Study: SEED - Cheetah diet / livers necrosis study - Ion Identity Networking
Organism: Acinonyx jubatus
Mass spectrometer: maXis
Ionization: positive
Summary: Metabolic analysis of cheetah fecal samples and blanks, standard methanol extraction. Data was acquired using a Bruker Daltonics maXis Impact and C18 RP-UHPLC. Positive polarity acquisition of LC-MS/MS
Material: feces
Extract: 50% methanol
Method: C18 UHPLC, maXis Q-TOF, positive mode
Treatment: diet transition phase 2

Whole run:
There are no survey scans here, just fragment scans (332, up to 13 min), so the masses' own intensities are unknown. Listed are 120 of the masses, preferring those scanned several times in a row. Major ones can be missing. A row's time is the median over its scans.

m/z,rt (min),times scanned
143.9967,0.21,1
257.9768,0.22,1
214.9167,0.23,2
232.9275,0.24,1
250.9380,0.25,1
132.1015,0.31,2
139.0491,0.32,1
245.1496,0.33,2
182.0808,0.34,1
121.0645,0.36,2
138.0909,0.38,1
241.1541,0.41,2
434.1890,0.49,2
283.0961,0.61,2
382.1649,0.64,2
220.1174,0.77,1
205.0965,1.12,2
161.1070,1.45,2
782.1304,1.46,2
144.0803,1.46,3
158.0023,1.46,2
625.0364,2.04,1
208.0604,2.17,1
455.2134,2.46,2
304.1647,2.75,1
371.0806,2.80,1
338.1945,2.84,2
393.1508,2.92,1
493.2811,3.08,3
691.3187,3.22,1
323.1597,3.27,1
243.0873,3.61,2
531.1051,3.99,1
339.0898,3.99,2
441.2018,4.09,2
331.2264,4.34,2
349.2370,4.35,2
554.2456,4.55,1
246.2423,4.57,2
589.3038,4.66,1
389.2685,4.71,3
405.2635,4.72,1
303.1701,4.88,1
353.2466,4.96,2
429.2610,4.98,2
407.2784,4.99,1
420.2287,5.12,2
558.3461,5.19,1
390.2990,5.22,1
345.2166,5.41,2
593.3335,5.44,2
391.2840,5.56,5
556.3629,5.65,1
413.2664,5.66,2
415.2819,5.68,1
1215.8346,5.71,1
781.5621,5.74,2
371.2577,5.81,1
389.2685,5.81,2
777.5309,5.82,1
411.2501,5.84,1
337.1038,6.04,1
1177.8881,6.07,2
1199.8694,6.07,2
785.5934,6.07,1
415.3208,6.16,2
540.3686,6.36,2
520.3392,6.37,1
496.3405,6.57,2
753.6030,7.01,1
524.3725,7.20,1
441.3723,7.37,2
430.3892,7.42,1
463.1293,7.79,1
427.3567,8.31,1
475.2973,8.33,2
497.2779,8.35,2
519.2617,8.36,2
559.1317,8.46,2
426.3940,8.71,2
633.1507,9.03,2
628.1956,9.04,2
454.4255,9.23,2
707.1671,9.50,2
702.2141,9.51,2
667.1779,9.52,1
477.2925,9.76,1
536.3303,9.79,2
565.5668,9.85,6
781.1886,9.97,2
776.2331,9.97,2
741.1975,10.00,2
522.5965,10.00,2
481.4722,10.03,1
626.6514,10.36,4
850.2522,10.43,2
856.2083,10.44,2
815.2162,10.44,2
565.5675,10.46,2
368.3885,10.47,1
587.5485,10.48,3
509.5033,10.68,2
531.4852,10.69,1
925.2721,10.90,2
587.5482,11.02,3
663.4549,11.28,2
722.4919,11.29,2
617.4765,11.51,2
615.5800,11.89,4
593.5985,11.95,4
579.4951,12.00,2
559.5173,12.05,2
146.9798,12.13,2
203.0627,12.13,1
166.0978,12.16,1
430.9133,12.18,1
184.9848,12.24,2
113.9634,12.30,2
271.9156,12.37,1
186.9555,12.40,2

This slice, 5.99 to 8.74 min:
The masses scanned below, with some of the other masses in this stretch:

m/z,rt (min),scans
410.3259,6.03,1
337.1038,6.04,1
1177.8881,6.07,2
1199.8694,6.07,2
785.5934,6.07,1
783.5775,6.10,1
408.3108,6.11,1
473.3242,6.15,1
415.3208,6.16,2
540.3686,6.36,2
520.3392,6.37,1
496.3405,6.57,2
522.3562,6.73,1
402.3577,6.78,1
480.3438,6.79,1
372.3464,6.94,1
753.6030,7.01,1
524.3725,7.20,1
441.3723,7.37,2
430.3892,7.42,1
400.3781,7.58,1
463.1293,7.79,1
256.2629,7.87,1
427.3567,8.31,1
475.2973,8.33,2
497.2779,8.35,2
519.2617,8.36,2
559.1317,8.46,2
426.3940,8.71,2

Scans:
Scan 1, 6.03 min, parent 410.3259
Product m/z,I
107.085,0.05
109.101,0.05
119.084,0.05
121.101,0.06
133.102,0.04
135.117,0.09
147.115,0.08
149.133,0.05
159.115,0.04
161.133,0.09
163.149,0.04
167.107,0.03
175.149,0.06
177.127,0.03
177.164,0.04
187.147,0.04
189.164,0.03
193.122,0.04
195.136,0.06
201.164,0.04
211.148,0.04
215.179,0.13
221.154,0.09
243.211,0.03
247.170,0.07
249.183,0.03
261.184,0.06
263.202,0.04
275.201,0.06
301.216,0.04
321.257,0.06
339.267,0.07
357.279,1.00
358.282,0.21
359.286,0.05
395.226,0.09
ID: [M+NH4]+ of C24H40O4; probably Deoxycholic acid, CC(CCC(=O)O)C1CCC2C3CCC4CC(O)CCC4(C)C3CC(O)C12C or a near isomer. Confidence 0.84. Likely class: Steroids and steroid derivatives.
Ranked candidates for C24H40O4 [M+NH4]+: Deoxycholic acid, CC(CCC(=O)O)C1CCC2C3CCC4CC(O)CCC4(C)C3CC(O)C12C 0.41 | Hyodeoxycholic acid, CC(CCC(=O)O)C1CCC2C3CC(O)C4CC(O)CCC4(C)C3CCC12C 0.08 | ChenoDeoxyCholic acid, CC(CCC(=O)O)C1CCC2C3C(O)CC4CC(O)CCC4(C)C3CCC12C 0.08 | CC(CCC(=O)O)C1CCC2C3CCC4CC(O)CCC4(C)C3C(O)CC12C 0.04 | 11beta,12beta-Dihydroxy-5beta-cholan-24-oic Acid, CC(CCC(=O)O)C1CCC2C3CCC4CCCCC4(C)C3C(O)C(O)C12C 0.04 | something else 0.35
Assigned peaks: 107.085 C8H11+ | 109.101 C8H13+ | 121.101 C9H13+ | 133.102 C10H13+ | 135.117 C10H15+ | 149.133 C11H17+ | 187.147 C14H19+ | 195.136 C12H19O2+ | 215.179 C16H23+ | 221.154 C14H21O2+ | 321.257 C24H33+ | 339.267 C24H35O+ | 357.279 C24H37O2+ loss of 2 H2O + NH3

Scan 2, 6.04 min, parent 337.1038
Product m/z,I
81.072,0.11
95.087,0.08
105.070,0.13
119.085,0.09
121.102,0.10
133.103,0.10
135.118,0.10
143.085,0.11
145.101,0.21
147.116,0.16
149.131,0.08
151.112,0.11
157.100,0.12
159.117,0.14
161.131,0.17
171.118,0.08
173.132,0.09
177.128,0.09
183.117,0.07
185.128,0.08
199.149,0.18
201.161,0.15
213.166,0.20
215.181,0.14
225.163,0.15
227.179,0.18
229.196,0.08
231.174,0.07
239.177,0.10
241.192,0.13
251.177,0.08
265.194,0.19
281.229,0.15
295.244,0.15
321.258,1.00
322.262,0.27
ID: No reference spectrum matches. No confident formula. By mass alone: 159.117 C12H15+, 151.112 C10H15O+, 145.101 C11H13+, 143.085 C11H11+, 121.102 C9H13+, 119.085 C9H11+, 105.070 C8H9+.

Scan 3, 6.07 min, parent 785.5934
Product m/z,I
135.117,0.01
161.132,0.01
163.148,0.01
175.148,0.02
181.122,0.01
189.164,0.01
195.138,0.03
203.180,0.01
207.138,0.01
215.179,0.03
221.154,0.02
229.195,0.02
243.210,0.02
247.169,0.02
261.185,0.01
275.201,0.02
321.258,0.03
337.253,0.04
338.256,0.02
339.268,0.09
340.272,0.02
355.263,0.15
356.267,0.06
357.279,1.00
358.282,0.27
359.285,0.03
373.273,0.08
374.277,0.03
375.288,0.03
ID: Comes out with scan 1, and the two masses fit one molecule, C24H40O4, as [M+NH4]+ there and [2M+H]+ here. The ion is then C48H81O8+.
Assigned peaks: 337.253 C24H33O+ | 339.268 C24H35O+ | 355.263 C24H35O2+ | 357.279 C24H37O2+ | 373.273 C24H37O3+

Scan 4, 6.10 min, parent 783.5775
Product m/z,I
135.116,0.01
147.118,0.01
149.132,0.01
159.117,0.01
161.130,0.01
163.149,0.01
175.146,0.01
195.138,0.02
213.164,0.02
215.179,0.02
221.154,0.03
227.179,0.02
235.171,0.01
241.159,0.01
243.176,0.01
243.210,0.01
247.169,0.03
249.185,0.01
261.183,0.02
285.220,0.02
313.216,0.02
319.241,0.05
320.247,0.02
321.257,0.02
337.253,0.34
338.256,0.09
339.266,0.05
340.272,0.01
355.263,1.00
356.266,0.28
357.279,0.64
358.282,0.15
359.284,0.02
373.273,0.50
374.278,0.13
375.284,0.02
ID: [M+H]+ of C48H78O8; a weak lead is CC(CCC(=O)O)C1CCC2C3C(O)CC4CC(OC(=O)CCC(C)C5CCC6C7C(O)CC8CC(O)CCC8(C)C7CC(O)C56C)CCC4(C)C3CCC12C or something close to it. Confidence 0.51.
Ranked candidates for C48H78O8 [M+H]+: CC(CCC(=O)O)C1CCC2C3C(O)CC4CC(OC(=O)CCC(C)C5CCC6C7C(O)CC8CC(O)CCC8(C)C7CC(O)C56C)CCC4(C)C3CCC12C 0.38 | CC(CCC(=O)OC1CCC2(C)C(C1)CC(O)C1C2CC(O)C2(C)C(C(C)CCC(=O)O)CCC12)C1CCC2C3CCC4CC(O)CCC4(C)C3CC(O)C12C 0.10 | CC(CCC(=O)OC1CCC2(C)C(C1)CC(O)C1C2CC(O)C2(C)C(C(C)CCC(=O)O)CCC12)C1CCC2C3C(O)CC4CC(O)CCC4(C)C3CCC12C 0.07 | something else 0.45
Assigned peaks: 319.241 C24H31+ | 337.253 C24H33O+ | 339.266 C24H35O+ | 355.263 C24H35O2+ | 357.279 C24H37O2+ | 373.273 C24H37O3+

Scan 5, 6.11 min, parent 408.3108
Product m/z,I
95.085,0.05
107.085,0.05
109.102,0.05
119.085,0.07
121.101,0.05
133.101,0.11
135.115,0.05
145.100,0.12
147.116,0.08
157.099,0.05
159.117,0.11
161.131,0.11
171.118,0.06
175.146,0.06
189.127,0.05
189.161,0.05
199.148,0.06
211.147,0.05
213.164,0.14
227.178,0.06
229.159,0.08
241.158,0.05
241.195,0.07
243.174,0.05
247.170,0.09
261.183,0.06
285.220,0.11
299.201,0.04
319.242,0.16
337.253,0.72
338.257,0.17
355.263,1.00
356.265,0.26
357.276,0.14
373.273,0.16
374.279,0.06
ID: [M+NH4]+ of C24H38O4; a weak lead is 7alpha-hydroxy-3-oxo-5beta-cholan-24-oate, CC(CCC(=O)O)C1CCC2C3C(O)CC4CC(=O)CCC4(C)C3CCC12C or something close to it. Confidence 0.67.
Ranked candidates for C24H38O4 [M+NH4]+: 7alpha-hydroxy-3-oxo-5beta-cholan-24-oate, CC(CCC(=O)O)C1CCC2C3C(O)CC4CC(=O)CCC4(C)C3CCC12C 0.41 | 12alpha-hydroxy-3-oxo-5beta-cholan-24-oate, CC(CCC(=O)O)C1CCC2C3CCC4CC(=O)CCC4(C)C3CC(O)C12C 0.24 | 3beta-Hydroxy-11-oxo-5beta-cholan-24-oic Acid, CC(CCC(=O)O)C1CCC2C3CCC4CC(O)CCC4(C)C3C(=O)CC12C 0.06 | CC(CCC(=O)O)C1CCC2C3CC(=O)C4CC(O)CCC4(C)C3CCC12C 0.05 | something else 0.24
Assigned peaks: 95.085 C7H11+ | 107.085 C8H11+ | 109.102 C8H13+ | 119.085 C9H11+ | 121.101 C9H13+ | 133.101 C10H13+ | 145.100 C11H13+ | 147.116 C11H15+ | 159.117 C12H15+ | 161.131 C12H17+ | 189.127 C13H17O+ | 199.148 C15H19+ | 211.147 C16H19+ | 213.164 C16H21+ | 247.170 C16H23O2+ | 261.183 C17H25O2+ | 319.242 C24H31+ | 337.253 C24H33O+ | 355.263 C24H35O2+ loss of 2 H2O + NH3 | 373.273 C24H37O3+ loss of H2O + NH3

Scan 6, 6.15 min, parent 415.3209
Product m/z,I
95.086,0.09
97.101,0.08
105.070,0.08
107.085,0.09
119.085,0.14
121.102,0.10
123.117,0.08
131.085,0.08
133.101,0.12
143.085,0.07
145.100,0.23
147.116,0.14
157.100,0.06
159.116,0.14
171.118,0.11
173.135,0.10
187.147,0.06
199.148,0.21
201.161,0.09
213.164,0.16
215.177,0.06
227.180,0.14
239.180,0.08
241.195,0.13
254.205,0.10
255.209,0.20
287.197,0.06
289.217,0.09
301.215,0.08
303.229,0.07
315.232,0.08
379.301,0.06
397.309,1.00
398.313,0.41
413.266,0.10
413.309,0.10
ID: [M+H-2H2O]+, C27H46O5, CC(CCCC(C)C1CCC2C3C(O)CC4CC(O)CCC4(C)C3CC(O)C12C)C(=O)O, trihydroxycholestanoic acid [level 2].
Assigned peaks: 95.086 C7H11+ | 105.070 C8H9+ | 107.085 C8H11+ | 119.085 C9H11+ | 121.102 C9H13+ | 123.117 C9H15+ | 131.085 C10H11+ | 133.101 C10H13+ | 143.085 C11H11+ | 145.100 C11H13+ | 147.116 C11H15+ | 159.116 C12H15+ | 187.147 C14H19+ | 199.148 C15H19+ | 213.164 C16H21+ | 227.180 C17H23+ | 239.180 C18H23+ | 241.195 C18H25+ | 255.209 C19H27+ | 289.217 C19H29O2+ | 301.215 C20H29O2+ | 303.229 C20H31O2+ | 315.232 C21H31O2+ | 379.301 C27H39O+ loss of 2 H2O | 397.309 C27H41O2+ loss of H2O

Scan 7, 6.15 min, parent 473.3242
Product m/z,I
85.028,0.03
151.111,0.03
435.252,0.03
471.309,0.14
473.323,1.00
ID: Ion formula C27H46NaO5+; adduct and structure open. This scan alone may not settle the call.

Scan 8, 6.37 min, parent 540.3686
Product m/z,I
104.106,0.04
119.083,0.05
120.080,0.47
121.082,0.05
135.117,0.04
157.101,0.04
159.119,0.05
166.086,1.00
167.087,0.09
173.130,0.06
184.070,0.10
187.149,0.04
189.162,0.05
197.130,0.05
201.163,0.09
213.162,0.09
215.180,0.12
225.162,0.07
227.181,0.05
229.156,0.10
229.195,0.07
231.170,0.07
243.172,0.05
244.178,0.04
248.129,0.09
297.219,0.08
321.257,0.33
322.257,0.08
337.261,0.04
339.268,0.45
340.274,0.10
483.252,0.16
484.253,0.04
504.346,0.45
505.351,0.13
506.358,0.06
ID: [M+H]+ of C33H49NO5, probably Phe-DCA, CC(CCC(=O)NC(Cc1ccccc1)C(=O)O)C1CCC2C3CCC4CC(O)CCC4(C)C3CC(O)C12C. Confidence 0.71. Likely class: Steroids and steroid derivatives.
Ranked candidates for C33H49NO5 [M+H]+: Phe-DCA, CC(CCC(=O)NC(Cc1ccccc1)C(=O)O)C1CCC2C3CCC4CC(O)CCC4(C)C3CC(O)C12C 0.71 | Phenylalanine conjugated chenodeoxycholic acid, CC(CCC(=O)NC(Cc1ccccc1)C(=O)O)C1CCC2C3C(O)CC4CC(O)CCC4(C)C3CCC12C 0.04 | something else 0.25
Assigned peaks: 104.106 C5H14NO+ | 120.080 C8H10N+ phenylalanine immonium | 166.086 C9H12NO2+ (*NC(Cc1ccccc1)C(=O)O) | 201.163 C15H21+ | 215.180 C16H23+ | 225.162 C17H21+ | 229.195 C17H25+ | 243.172 C17H23O+ | 297.219 C21H29O+ | 321.257 C24H33+ | 322.257 C16H36NO5+ | 339.268 C24H35O+ | 504.346 C33H46NO3+ loss of 2 H2O

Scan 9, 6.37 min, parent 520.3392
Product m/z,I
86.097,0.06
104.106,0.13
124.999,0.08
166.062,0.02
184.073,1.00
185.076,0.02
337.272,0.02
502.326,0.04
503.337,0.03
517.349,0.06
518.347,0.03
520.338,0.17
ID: Lipid: LPC 18:2 (C26H50NO7P, [M+H]+).
Assigned peaks: 86.097 C5H12N+ | 124.999 C2H6O4P+ | 184.073 C5H15NO4P+ | 520.338 precursor

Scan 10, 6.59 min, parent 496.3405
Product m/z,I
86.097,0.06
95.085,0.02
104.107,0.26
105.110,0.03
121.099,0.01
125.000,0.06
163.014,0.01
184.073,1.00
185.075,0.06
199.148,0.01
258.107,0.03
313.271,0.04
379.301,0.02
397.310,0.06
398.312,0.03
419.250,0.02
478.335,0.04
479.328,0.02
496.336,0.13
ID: [M+H]+ of LPC 16:0, C24H50NO7P (rule-based lipid annotation). The spectrum gives chain length, not branching or attachment site.
Assigned peaks: 86.097 C5H12N+ | 104.107 C5H14NO+ | 125.000 C2H6O4P+ | 184.073 C5H15NO4P+ | 313.271 C19H37O3+ | 496.336 precursor

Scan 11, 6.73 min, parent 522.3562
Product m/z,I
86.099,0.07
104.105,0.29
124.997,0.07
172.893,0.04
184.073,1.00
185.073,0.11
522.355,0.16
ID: LPC 18:1, C26H52NO7P, [M+H]+; lysophosphatidylcholine by its class-specific fragments. Double-bond position and branching are not determined.
Assigned peaks: 184.073 C5H15NO4P+ | 522.355 precursor

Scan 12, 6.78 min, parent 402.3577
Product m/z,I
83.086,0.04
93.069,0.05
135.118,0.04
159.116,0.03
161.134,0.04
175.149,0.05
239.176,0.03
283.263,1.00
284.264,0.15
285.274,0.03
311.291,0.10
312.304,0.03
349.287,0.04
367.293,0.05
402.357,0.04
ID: Ion formula C23H48NO4+; adduct and structure open. This scan alone may not settle the call. Confidence 0.91.
Assigned peaks: 93.069 C7H9+ | 175.149 C13H19+ | 283.263 C18H35O2+ | 402.357 precursor

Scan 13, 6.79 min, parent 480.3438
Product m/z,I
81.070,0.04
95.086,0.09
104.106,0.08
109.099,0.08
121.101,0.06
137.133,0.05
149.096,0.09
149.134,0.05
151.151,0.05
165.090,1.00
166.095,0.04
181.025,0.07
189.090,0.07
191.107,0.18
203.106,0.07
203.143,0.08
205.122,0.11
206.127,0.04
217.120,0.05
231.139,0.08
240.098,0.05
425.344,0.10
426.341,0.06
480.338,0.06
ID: Ion formula C24H51NO6P+; adduct and structure open. Confidence 0.95.
Assigned peaks: 81.070 C6H9+ | 95.086 C7H11+ | 121.101 C9H13+ | 137.133 C10H17+ | 149.096 C10H13O+ | 165.090 C10H13O2+ | 181.025 C5H10O5P+ | 189.090 C12H13O2+ | 191.107 C12H15O2+ | 203.106 C13H15O2+ | 203.143 C14H19O+ | 205.122 C13H17O2+ | 240.098 C8H19NO5P+

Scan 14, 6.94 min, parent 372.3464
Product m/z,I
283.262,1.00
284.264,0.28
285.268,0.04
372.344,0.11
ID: [M]+ of C22H46NO3; a weak lead is 2-hexadecanoyloxyethyl-(2-hydroxyethyl)-dimethylazanium, CCCCCCCCCCCCCCCC(=O)OCC[N+](C)(C)CCO or something close to it. Confidence 0.63. Likely class: Organonitrogen compounds.
Assigned peaks: 283.262 C18H35O2+ loss of C4H11NO | 372.344 precursor

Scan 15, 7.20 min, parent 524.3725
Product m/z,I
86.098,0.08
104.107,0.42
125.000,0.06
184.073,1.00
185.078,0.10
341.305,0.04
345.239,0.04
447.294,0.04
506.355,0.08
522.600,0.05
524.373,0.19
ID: Lipid: LPC 18:0 (C26H54NO7P, [M+H]+).
Assigned peaks: 104.107 C5H14NO+ | 125.000 C2H6O4P+ | 184.073 C5H15NO4P+ | 341.305 C21H41O3+ | 524.373 precursor

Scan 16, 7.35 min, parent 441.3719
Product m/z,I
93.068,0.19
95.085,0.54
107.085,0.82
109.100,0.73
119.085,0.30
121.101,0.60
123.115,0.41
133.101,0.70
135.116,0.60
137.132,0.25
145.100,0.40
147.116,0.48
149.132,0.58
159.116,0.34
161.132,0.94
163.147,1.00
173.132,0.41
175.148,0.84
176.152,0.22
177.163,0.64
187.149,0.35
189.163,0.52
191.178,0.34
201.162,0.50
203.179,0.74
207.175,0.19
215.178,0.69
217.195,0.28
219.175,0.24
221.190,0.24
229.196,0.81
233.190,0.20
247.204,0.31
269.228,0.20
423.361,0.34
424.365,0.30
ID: Soyaspongenol C, C30H48O2, [M+H]+, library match (level 2). SMILES C12CCC3(C)C(CC=C4C5CC(C)(C)C=CC5(C)CCC43C)C1(C)CCC(O)C2(C)CO.
Assigned peaks: 95.085 C7H11+ | 107.085 C8H11+ | 109.100 C8H13+ | 119.085 C9H11+ | 121.101 C9H13+ | 133.101 C10H13+ | 135.116 C10H15+ | 137.132 C10H17+ | 145.100 C11H13+ | 147.116 C11H15+ | 149.132 C11H17+ | 159.116 C12H15+ | 161.132 C12H17+ | 163.147 C12H19+ | 173.132 C13H17+ | 175.148 C13H19+ | 177.163 C13H21+ | 187.149 C14H19+ | 189.163 C14H21+ | 191.178 C14H23+ | 203.179 C15H23+ | 215.178 C16H23+ | 217.195 C16H25+ | 219.175 C15H23O+ | 221.190 C15H25O+ | 229.196 C17H25+ | 233.190 C16H25O+ | 247.204 C17H27O+ | 423.361 C30H47O+ loss of H2O

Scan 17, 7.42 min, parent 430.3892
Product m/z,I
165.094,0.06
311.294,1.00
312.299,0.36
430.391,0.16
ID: Ion formula C25H52NO4+; adduct and structure open. This scan alone may not settle the call. Confidence 0.94.
Assigned peaks: 311.294 C20H39O2+ | 430.391 precursor

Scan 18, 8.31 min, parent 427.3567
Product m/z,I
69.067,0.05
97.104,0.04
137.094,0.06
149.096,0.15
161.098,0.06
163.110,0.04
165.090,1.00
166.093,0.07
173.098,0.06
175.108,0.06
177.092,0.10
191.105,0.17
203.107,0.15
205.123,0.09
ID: Ion formula C29H47O2+; adduct and structure open. Confidence 0.94.
Ranked candidates for C29H46O2 [M+H]+: CC(C)=CCCC(C)=CCCC(C)CCCC1(C)CCc2c(C)c(O)c(C)c(C)c2O1 0.48 | something else 0.52
Assigned peaks: 149.096 C10H13O+ | 165.090 C10H13O2+ | 191.105 C12H15O2+ | 203.107 C13H15O2+ | 205.123 C13H17O2+

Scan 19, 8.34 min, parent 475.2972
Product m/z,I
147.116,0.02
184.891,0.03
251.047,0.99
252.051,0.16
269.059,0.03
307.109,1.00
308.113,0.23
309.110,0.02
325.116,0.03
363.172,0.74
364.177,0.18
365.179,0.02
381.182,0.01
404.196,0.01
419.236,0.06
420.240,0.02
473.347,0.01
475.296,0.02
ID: Likely formula C28H43O4P ([M+H]+, ion C28H44O4P+). Confidence 0.90. Likely class: Organic phosphoric acids and derivatives.
Assigned peaks: 251.047 C12H12O4P+ | 307.109 C16H20O4P+ | 363.172 C20H28O4P+ | 419.236 C24H36O4P+ loss of C4H8 | 475.296 precursor

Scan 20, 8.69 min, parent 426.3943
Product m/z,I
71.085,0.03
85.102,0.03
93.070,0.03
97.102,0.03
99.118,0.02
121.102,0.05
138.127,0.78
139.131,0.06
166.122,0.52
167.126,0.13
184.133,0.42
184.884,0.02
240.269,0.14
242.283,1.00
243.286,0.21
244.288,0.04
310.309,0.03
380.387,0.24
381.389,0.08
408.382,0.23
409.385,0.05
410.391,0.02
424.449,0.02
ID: Likely formula C26H51NO3 ([M+H]+, ion C26H52NO3+). Confidence 0.99. Likely class: Fatty Acyls.
Ranked candidates for C26H51NO3 [M+H]+: CCCCCCCCCCCCCCCCNC(=O)CCCCCCCCC(=O)O (in silico) 0.18 | something else 0.82
Assigned peaks: 138.127 C9H16N+ | 166.122 C10H16NO+ | 184.133 C10H18NO2+ | 240.269 C16H34N+ | 242.283 C16H36N+ | 380.387 C25H50NO+ loss of CH2O2 | 408.382 C26H50NO2+ loss of H2O

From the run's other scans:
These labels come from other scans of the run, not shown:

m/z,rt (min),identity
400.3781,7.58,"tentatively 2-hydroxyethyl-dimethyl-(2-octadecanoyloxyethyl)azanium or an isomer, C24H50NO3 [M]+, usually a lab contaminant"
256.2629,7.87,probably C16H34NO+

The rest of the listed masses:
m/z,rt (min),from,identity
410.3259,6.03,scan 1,"likely Deoxycholic acid or an isomer, C24H40O4 [M+NH4]+"
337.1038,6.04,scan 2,unlabelled
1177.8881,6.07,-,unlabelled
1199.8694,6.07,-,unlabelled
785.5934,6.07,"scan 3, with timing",probably [2M+H]+ of the molecule that gives 410.3259 (likely Deoxycholic acid or an isomer)
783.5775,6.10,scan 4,"tentatively CC(CCC(=O)O)C1CCC2C3C(O)CC4CC(OC(=O)CCC(C)C5CCC6C7C(O)CC8CC(O)CCC8(C)C7CC(O)C56C)CCC4(C)C3CCC12C or an isomer, C48H78O8 [M+H]+"
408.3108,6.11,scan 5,"tentatively 7alpha-hydroxy-3-oxo-5beta-cholan-24-oate or an isomer, C24H38O4 [M+NH4]+"
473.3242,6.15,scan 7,probably C27H46NaO5+
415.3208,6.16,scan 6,"putatively trihydroxycholestanoic acid, C27H46O5 [M+H-2H2O]+"
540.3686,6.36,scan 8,"likely Phe-DCA, C33H49NO5 [M+H]+"
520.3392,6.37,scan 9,"LPC 18:2, C26H50NO7P [M+H]+"
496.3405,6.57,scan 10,"LPC 16:0, C24H50NO7P [M+H]+"
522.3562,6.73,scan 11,"LPC 18:1, C26H52NO7P [M+H]+"
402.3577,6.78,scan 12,probably C23H48NO4+
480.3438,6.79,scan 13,C24H51NO6P+
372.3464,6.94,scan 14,"tentatively 2-hexadecanoyloxyethyl-(2-hydroxyethyl)-dimethylazanium or an isomer, C22H46NO3 [M]+"
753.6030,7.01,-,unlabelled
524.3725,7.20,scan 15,"LPC 18:0, C26H54NO7P [M+H]+"
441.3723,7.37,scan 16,"putatively Soyaspongenol C, C30H48O2 [M+H]+"
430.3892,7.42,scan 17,probably C25H52NO4+
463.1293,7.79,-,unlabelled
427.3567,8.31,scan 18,C29H47O2+
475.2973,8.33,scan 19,probably C28H43O4P [M+H]+
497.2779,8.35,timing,probably [M+Na]+ of the molecule that gives 475.2973 (C28H43O4P)
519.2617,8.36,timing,probably [M+2Na-H]+ of the molecule that gives 475.2973 (C28H43O4P)
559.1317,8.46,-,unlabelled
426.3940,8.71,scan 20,probably C26H51NO3 [M+H]+

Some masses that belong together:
- At 6.03 min, 2 masses probably come from one molecule, likely Deoxycholic acid or an isomer (C24H40O4): 410.3259 [M+NH4]+ and 785.5934 [2M+H]+.
- At 8.33 min, 3 masses probably come from one molecule, C28H43O4P: 475.2973 [M+H]+, 497.2779 [M+Na]+ and 519.2617 [M+2Na-H]+.